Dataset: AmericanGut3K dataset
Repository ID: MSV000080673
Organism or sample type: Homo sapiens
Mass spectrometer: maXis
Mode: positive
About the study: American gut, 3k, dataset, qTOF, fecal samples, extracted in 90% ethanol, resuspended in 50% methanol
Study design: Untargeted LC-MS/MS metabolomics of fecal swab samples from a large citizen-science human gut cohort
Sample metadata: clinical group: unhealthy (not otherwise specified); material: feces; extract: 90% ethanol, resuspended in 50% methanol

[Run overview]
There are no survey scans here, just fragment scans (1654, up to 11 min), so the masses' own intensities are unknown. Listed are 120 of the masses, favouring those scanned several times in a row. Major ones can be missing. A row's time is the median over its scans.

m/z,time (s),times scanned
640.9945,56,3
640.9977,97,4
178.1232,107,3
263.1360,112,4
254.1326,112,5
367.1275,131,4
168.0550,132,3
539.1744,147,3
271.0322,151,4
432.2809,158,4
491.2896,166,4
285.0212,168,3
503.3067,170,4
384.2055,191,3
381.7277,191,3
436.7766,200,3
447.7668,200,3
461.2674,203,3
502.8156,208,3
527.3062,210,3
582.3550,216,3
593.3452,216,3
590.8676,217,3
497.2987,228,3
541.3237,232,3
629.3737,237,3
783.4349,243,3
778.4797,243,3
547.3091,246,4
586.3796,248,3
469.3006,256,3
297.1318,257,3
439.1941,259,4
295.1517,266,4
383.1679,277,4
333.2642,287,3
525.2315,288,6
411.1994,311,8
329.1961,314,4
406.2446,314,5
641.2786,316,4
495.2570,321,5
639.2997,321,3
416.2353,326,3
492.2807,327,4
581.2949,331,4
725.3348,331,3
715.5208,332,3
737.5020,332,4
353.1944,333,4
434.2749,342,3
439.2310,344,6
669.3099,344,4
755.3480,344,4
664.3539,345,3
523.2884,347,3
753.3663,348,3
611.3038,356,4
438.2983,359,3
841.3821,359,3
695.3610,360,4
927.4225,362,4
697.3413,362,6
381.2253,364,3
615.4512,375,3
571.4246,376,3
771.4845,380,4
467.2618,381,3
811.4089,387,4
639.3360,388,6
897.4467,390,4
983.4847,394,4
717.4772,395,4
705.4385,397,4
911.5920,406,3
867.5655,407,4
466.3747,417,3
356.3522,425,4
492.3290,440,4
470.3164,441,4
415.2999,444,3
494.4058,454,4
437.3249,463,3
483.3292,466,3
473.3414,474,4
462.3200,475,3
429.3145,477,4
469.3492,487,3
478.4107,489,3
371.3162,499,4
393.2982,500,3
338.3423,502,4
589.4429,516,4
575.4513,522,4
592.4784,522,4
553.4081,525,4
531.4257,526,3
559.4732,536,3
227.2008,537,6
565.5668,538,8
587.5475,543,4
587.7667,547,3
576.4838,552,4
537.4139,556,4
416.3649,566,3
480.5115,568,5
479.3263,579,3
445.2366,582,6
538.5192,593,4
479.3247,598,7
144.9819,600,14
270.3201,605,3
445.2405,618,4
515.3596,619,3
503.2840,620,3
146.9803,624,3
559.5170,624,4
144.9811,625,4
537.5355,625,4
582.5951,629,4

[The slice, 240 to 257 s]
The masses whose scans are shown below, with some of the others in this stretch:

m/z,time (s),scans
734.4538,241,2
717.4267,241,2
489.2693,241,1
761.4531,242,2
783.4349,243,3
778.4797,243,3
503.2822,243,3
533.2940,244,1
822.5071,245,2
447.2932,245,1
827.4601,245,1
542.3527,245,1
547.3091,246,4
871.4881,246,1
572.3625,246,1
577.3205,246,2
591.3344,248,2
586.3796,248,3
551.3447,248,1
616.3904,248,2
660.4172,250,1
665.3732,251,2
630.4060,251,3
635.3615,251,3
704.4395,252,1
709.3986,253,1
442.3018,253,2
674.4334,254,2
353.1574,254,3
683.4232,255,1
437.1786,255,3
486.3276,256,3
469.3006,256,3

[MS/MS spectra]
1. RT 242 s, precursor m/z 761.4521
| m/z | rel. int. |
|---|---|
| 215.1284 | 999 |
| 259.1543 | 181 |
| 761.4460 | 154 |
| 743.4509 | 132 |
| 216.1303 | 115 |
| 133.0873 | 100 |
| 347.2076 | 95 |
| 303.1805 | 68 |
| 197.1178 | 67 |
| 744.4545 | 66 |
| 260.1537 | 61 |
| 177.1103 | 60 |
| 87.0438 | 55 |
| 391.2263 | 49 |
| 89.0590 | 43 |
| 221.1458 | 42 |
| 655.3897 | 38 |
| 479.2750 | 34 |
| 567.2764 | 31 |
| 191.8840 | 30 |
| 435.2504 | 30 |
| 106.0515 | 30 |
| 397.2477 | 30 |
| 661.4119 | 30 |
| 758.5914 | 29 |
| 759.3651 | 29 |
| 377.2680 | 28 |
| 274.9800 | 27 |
Ion formula probably C35H69O17+.
Peaks:
  m/z 87.0438 C4H7O2+
  m/z 89.0590 C4H9O2+
  m/z 197.1178 C11H17O3+
  m/z 215.1284 C11H19O4+
  m/z 259.1543 C13H23O5+
  m/z 303.1805 C15H27O6+
  m/z 347.2076 C17H31O7+
  m/z 391.2263 C26H31O3+
  m/z 761.4460 C35H69O17+ precursor

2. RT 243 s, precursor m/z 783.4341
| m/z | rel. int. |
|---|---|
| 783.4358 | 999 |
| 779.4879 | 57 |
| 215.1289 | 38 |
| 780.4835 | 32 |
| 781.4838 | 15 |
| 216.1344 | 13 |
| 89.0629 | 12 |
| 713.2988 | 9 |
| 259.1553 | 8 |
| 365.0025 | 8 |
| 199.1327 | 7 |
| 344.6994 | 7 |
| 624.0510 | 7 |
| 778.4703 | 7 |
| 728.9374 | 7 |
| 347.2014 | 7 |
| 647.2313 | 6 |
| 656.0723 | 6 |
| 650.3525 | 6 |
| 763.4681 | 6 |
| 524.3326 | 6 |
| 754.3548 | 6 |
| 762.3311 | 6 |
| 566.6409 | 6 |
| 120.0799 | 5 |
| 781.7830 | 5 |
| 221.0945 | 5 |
Ion formula probably C35H68NaO17+. Another ion of the same compound would help confirm this.

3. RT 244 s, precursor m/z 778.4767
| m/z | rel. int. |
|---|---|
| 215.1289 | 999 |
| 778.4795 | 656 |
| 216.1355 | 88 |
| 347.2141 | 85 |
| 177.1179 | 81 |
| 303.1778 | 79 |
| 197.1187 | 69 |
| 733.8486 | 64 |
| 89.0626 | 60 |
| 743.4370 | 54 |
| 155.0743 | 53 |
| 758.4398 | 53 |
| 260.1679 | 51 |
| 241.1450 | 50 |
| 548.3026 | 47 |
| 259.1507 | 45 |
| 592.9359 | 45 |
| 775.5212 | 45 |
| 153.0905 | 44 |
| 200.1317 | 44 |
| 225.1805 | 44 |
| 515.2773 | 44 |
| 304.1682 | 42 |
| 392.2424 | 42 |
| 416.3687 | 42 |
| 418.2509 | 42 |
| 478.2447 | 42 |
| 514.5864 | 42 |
Ion formula C35H72NO17+; adduct and structure open. A better scan would help confirm this.
Peaks:
  m/z 153.0905 C9H13O2+
  m/z 215.1289 C14H17NO+•
  m/z 303.1778 C15H27O6+
  m/z 304.1682 C21H22NO+
  m/z 392.2424 C22H34NO5+
  m/z 418.2509 C31H32N+
  m/z 743.4370 C35H67O16+ loss of H2O + NH3
  m/z 778.4795 C35H72NO17+ precursor

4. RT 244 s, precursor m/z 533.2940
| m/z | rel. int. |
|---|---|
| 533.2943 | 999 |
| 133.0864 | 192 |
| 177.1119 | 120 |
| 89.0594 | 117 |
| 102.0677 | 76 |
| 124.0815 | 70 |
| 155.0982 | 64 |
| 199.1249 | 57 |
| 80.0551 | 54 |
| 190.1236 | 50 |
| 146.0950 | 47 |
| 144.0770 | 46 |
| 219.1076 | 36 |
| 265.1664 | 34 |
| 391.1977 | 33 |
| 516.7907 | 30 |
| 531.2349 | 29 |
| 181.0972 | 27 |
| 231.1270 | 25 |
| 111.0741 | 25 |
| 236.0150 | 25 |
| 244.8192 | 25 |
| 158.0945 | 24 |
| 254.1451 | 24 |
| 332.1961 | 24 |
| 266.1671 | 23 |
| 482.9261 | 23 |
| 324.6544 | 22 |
Ion formula probably C26H45O11+. A better scan would help confirm this.

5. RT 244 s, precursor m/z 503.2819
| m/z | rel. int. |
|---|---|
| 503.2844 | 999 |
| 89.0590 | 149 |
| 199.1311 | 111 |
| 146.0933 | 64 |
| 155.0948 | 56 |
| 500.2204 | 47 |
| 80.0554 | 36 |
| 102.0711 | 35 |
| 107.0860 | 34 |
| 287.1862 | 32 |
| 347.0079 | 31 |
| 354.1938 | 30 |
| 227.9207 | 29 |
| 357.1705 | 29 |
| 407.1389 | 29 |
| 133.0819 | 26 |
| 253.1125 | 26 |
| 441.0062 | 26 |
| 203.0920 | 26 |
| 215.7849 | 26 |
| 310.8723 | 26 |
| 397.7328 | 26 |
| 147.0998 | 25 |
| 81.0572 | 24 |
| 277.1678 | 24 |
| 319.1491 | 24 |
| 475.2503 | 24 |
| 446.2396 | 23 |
Ion formula probably C23H44NaO10+. Another ion of the same compound would help confirm this.

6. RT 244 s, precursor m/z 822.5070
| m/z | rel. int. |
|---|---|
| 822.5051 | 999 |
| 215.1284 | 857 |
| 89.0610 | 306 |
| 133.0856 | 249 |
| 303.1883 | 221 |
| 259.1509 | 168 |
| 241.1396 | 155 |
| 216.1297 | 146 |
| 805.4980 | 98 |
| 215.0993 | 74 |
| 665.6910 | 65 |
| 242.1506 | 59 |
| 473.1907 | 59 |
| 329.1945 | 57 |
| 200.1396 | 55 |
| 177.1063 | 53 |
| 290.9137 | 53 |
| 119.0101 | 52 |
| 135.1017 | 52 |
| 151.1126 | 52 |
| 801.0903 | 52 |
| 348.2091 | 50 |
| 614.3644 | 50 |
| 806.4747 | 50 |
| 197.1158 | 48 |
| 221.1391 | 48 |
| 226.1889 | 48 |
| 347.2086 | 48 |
Ion C37H76NO18+, likely [M+NH4]+ of C37H72O18; structure open. A better scan would help confirm this.
Structure candidates for C37H72O18 [M+NH4]+, most likely first:
  O=C(O)CCCCCCCC(=O)OCCOCCOCCOCCOCCOCCOCCOCCOCCOCCOCCOCCOCCOCCO (in silico) 16%
  none of these 84%
Peaks:
  m/z 135.1017 C6H15O3+
  m/z 197.1158 C11H17O3+
  m/z 215.1284 C11H19O4+
  m/z 221.1391 C10H21O5+
  m/z 329.1945 C17H29O6+
  m/z 806.4747 C36H72NO18+ loss of CH4
  m/z 822.5051 C37H76NO18+ precursor

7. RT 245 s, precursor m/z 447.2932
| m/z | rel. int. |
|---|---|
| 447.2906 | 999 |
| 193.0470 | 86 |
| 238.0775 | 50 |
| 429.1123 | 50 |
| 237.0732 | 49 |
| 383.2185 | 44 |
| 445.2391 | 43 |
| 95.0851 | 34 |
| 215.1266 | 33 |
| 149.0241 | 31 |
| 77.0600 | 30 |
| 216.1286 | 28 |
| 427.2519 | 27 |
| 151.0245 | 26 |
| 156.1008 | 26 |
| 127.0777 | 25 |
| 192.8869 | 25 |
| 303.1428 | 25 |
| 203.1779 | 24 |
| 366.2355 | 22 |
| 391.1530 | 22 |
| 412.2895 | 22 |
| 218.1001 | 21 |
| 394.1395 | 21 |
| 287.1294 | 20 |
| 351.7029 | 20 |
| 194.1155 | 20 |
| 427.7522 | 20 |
Ion formula probably C21H44NaO8+. Another ion of the same compound would help confirm this.

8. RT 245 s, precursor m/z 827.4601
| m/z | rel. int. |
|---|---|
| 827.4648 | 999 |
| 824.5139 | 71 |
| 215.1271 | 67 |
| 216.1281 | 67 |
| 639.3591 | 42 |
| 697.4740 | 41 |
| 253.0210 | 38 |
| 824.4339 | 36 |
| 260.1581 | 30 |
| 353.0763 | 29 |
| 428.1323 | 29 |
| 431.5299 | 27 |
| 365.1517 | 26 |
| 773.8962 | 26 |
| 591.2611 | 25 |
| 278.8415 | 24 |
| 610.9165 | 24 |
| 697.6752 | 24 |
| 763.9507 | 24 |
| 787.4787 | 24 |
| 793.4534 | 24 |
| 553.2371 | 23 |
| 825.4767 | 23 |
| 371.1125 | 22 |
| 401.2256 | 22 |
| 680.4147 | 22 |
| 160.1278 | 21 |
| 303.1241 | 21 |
Elutes with scan 6, and together they fit one molecule, C37H72O18, as [M+NH4]+ there and [M+Na]+ here. That would make the ion C37H72NaO18+.

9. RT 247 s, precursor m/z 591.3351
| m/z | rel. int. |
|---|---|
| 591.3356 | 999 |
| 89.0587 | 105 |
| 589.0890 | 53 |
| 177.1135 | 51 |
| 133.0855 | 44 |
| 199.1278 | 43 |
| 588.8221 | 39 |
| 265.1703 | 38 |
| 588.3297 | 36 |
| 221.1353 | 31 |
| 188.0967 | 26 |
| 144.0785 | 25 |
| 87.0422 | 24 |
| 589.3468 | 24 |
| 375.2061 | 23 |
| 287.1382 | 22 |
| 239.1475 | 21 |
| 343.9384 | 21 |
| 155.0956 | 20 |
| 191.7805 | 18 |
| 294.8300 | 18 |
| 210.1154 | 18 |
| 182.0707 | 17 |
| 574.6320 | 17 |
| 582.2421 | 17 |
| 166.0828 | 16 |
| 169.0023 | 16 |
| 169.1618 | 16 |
Ion formula probably C29H51O12+. A better scan would help confirm this.

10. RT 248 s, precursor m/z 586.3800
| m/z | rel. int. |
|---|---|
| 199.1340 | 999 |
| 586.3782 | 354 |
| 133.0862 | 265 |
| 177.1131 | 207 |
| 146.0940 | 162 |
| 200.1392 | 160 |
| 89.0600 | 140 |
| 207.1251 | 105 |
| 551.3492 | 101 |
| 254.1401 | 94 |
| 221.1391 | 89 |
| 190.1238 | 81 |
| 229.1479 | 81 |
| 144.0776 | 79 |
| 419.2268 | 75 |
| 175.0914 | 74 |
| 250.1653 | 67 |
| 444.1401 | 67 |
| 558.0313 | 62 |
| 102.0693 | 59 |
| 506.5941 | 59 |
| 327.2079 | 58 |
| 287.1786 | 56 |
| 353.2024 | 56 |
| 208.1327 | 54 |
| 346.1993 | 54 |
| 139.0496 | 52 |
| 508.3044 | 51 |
Ion formula probably C27H56NO12+. A better scan would help confirm this.
Peaks:
  m/z 89.0600 C4H9O2+
  m/z 199.1340 C14H17N+•
  m/z 207.1251 C12H17NO2+•
  m/z 208.1327 C12H18NO2+
  m/z 221.1391 C10H21O5+
  m/z 250.1653 C11H24NO5+
  m/z 287.1786 C22H23+
  m/z 586.3782 C27H56NO12+ precursor

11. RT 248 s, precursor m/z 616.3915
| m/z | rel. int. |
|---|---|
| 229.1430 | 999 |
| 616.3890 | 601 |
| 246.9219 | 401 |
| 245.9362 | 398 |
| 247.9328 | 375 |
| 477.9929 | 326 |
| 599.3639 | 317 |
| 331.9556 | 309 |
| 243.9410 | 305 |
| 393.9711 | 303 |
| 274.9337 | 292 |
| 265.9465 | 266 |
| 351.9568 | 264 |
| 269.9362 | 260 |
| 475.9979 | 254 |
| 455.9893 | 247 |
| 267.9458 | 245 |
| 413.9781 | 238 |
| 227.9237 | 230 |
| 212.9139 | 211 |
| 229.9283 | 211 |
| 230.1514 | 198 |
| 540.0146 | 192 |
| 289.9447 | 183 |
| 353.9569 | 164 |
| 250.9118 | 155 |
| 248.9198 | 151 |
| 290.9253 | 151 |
Ion formula probably C28H58NO13+. A better scan would help confirm this. Much of the strong signal is not assigned to this ion.

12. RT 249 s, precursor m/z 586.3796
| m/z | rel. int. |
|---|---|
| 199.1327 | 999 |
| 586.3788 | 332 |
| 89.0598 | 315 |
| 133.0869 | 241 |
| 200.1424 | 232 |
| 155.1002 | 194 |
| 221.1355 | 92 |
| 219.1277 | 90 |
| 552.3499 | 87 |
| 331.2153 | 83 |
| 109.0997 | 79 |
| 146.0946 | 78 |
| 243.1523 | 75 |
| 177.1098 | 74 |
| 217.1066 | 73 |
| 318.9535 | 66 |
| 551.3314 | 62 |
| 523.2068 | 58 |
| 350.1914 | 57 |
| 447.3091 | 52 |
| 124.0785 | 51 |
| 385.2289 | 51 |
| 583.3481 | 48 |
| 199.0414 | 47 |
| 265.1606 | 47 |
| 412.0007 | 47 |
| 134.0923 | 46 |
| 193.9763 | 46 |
Ion formula probably C27H56NO12+. A better scan would help confirm this.
Peaks:
  m/z 89.0598 C4H9O2+
  m/z 199.1327 C11H19O3+
  m/z 200.1424 C14H18N+
  m/z 217.1066 C10H17O5+
  m/z 586.3788 C27H56NO12+ precursor

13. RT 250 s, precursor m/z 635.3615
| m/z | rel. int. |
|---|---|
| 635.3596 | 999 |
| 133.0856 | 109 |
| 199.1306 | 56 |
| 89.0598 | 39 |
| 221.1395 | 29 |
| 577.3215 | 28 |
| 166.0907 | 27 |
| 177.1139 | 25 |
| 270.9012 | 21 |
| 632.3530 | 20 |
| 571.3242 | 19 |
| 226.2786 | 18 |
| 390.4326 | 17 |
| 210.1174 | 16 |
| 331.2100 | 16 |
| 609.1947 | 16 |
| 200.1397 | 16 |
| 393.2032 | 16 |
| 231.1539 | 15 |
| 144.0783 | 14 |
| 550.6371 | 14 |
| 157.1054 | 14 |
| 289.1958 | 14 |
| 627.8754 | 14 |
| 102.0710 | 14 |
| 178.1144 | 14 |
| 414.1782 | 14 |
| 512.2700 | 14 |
Ion formula probably C29H56NaO13+. Another ion of the same compound would help confirm this.

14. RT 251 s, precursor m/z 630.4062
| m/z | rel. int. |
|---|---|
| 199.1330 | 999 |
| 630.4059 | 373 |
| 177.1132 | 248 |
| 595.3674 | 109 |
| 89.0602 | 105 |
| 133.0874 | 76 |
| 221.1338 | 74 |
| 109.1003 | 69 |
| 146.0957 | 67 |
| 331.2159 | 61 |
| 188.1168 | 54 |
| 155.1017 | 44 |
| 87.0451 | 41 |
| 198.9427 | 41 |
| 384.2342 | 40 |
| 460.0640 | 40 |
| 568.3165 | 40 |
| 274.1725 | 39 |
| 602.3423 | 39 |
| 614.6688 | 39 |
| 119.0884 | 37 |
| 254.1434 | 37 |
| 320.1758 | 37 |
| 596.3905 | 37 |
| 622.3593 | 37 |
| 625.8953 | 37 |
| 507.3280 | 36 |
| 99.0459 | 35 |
Ion C29H60NO13+, likely [M+NH4]+ of C29H56O13; structure open. A better scan would help confirm this.
Peaks:
  m/z 89.0602 C4H9O2+
  m/z 109.1003 C8H13+
  m/z 199.1330 C11H19O3+
  m/z 595.3674 C29H55O12+ loss of H2O + NH3
  m/z 630.4059 C29H60NO13+ precursor

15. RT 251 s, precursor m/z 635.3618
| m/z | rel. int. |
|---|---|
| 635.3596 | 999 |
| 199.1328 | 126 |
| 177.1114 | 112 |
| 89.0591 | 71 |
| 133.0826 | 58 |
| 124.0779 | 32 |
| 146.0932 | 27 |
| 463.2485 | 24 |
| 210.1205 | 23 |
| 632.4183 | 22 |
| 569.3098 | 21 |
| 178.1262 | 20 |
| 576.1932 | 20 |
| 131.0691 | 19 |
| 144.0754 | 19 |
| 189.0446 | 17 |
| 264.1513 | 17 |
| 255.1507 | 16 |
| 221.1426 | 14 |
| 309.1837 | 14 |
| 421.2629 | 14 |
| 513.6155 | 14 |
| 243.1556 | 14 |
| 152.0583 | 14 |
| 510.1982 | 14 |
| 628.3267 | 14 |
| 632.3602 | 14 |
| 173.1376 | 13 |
Appears at about the same time as scan 14, and together they fit one molecule, C29H56O13, as [M+NH4]+ there and [M+Na]+ here. The ion is then C29H56NaO13+.
Peaks:
  m/z 89.0591 C4H9O2+
  m/z 131.0691 C6H11O3+
  m/z 199.1328 C11H19O3+
  m/z 243.1556 C11H24NaO4+
  m/z 264.1513 C19H20O+•
  m/z 463.2485 C20H40NaO10+
  m/z 569.3098 C24H50NaO13+ loss of C5H6
  m/z 635.3596 C29H56NaO13+ precursor

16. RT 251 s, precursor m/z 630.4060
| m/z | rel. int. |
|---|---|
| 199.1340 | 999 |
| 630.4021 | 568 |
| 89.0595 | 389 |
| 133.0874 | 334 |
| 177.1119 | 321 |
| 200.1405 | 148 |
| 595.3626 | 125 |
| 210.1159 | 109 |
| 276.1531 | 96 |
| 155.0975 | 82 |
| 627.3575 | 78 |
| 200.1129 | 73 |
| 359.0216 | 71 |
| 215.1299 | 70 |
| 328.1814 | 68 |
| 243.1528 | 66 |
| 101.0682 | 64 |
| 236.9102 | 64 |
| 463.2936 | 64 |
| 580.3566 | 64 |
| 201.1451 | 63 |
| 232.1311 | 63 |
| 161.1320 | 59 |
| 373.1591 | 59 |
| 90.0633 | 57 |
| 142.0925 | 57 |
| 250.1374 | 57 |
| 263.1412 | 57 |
Ion formula probably C29H60NO13+. A better scan would help confirm this.
Peaks:
  m/z 89.0595 C4H9O2+
  m/z 161.1320 C12H17+
  m/z 199.1340 C14H17N+•
  m/z 263.1412 C19H19O+
  m/z 630.4021 C29H60NO13+ precursor

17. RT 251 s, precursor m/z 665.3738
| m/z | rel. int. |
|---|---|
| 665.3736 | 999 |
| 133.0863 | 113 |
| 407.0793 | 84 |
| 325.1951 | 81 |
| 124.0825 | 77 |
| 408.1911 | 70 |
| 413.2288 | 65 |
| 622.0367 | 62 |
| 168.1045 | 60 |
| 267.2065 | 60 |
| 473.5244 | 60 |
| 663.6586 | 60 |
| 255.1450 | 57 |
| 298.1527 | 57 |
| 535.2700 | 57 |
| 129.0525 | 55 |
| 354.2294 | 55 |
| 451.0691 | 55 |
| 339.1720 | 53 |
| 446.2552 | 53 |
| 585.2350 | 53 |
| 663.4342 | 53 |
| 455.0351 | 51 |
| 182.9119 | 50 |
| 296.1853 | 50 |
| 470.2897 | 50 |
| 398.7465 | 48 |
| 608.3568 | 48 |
Ion formula probably C32H57O14+. A better scan would help confirm this.

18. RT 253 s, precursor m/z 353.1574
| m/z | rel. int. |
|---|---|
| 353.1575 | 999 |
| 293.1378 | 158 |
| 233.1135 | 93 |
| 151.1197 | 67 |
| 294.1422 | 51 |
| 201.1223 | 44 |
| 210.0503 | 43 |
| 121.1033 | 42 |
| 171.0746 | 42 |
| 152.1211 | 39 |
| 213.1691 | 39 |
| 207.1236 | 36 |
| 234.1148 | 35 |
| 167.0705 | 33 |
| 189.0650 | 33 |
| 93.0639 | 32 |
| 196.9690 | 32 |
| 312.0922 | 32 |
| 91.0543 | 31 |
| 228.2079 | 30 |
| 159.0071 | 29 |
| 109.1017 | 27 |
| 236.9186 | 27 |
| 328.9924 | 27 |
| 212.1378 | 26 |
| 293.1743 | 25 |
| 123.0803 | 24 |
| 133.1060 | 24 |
Ion formula probably C16H26NaO7+.

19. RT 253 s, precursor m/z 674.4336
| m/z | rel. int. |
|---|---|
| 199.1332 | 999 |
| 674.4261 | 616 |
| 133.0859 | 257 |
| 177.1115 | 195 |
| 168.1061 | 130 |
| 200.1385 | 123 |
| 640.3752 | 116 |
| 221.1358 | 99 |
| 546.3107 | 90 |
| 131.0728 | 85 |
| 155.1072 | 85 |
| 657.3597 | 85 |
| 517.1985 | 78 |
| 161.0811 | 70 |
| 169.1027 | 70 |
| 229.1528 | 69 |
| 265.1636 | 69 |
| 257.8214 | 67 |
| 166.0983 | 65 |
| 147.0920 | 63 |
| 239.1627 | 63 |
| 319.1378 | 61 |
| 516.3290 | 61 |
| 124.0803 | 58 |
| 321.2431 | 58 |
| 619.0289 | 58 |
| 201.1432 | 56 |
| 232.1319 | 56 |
Ion formula probably C31H64NO14+. A better scan would help confirm this.
Peaks:
  m/z 155.1072 C9H15O2+
  m/z 161.0811 C7H13O4+
  m/z 199.1332 C11H19O3+
  m/z 232.1319 C14H18NO2+
  m/z 239.1627 C14H23O3+
  m/z 265.1636 C12H25O6+
  m/z 319.1378 C14H23O8+
  m/z 321.2431 C20H33O3+
  m/z 546.3107 C23H48NO13+
  m/z 674.4261 C31H64NO14+ precursor

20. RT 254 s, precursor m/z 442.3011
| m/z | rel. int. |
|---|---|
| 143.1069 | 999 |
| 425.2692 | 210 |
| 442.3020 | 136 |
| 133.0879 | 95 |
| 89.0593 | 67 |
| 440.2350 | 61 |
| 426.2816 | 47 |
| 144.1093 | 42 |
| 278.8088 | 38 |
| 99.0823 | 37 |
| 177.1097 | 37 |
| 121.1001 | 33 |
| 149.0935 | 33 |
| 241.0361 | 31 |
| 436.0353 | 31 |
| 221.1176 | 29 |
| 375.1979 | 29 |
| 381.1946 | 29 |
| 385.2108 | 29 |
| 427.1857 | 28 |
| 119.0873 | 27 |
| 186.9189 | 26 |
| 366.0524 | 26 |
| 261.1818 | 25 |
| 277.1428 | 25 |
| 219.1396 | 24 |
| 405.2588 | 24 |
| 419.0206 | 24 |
Ion formula probably C20H44NO9+. Another ion of the same compound would help confirm this.
Peaks:
  m/z 89.0593 C4H9O2+
  m/z 143.1069 C8H15O2+
  m/z 442.3020 C20H44NO9+ precursor

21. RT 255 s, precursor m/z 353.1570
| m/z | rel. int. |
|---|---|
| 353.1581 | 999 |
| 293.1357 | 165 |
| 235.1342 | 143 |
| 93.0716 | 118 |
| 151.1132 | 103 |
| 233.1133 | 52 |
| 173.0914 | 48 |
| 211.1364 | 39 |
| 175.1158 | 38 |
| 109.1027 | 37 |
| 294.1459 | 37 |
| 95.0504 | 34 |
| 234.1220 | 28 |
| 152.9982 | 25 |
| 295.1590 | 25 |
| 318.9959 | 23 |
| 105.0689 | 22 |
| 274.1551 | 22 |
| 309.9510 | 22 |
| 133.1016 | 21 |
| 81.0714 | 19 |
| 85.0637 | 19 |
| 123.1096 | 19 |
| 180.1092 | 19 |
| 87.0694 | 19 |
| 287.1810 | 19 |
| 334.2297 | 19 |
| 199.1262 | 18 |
Ion formula C16H26NaO7+; adduct and structure open. A better scan would help confirm this.

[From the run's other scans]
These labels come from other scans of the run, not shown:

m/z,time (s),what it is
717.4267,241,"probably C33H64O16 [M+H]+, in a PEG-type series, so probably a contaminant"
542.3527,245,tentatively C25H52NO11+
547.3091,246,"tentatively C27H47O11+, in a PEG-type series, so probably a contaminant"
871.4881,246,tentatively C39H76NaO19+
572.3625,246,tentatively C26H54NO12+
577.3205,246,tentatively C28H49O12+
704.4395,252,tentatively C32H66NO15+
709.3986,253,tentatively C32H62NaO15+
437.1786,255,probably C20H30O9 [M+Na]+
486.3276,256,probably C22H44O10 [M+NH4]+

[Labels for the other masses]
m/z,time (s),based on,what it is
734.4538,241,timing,"probably [M+NH4]+ of the molecule that gives 717.4267 (C33H64O16), in a PEG-type series, so probably a contaminant"
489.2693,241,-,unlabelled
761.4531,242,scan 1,"tentatively C35H69O17+, in a PEG-type series, so probably a contaminant"
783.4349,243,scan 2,tentatively C35H68NaO17+
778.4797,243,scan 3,probably C35H72NO17+
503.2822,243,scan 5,"tentatively C23H44NaO10+, in a PEG-type series, so probably a contaminant"
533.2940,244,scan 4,tentatively C26H45O11+
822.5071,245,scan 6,probably C37H72O18 [M+NH4]+
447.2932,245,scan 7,tentatively C21H44NaO8+
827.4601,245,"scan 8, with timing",probably [M+Na]+ of the molecule that gives 822.5071 (C37H72O18)
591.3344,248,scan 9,"tentatively C29H51O12+, in a PEG-type series, so probably a contaminant"
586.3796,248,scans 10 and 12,tentatively C27H56NO12+
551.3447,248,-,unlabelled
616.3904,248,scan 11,tentatively C28H58NO13+ (the spectrum may be mixed)
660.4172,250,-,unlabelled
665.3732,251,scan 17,tentatively C32H57O14+
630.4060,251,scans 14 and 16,probably C29H56O13 [M+NH4]+
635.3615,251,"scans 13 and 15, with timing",probably [M+Na]+ of the molecule that gives 630.4060 (C29H56O13)
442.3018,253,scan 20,tentatively C20H44NO9+
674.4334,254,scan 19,tentatively C31H64NO14+
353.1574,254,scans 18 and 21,tentatively C16H26NaO7+
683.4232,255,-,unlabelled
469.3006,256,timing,probably [M+H]+ of the molecule that gives 486.3276 (C22H44O10)

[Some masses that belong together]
- At 241 s, 2 masses probably come from one molecule, C33H64O16, in a PEG-type series, so probably a contaminant: 717.4267 [M+H]+ and 734.4538 [M+NH4]+.
- At 245 s, 2 masses probably come from one molecule, C37H72O18: 822.5071 [M+NH4]+ and 827.4601 [M+Na]+.
- At 251 s, 2 masses probably come from one molecule, C29H56O13: 630.4060 [M+NH4]+ and 635.3615 [M+Na]+.
- At 256 s, 2 masses probably come from one molecule, C22H44O10: 486.3276 [M+NH4]+ and 469.3006 [M+H]+.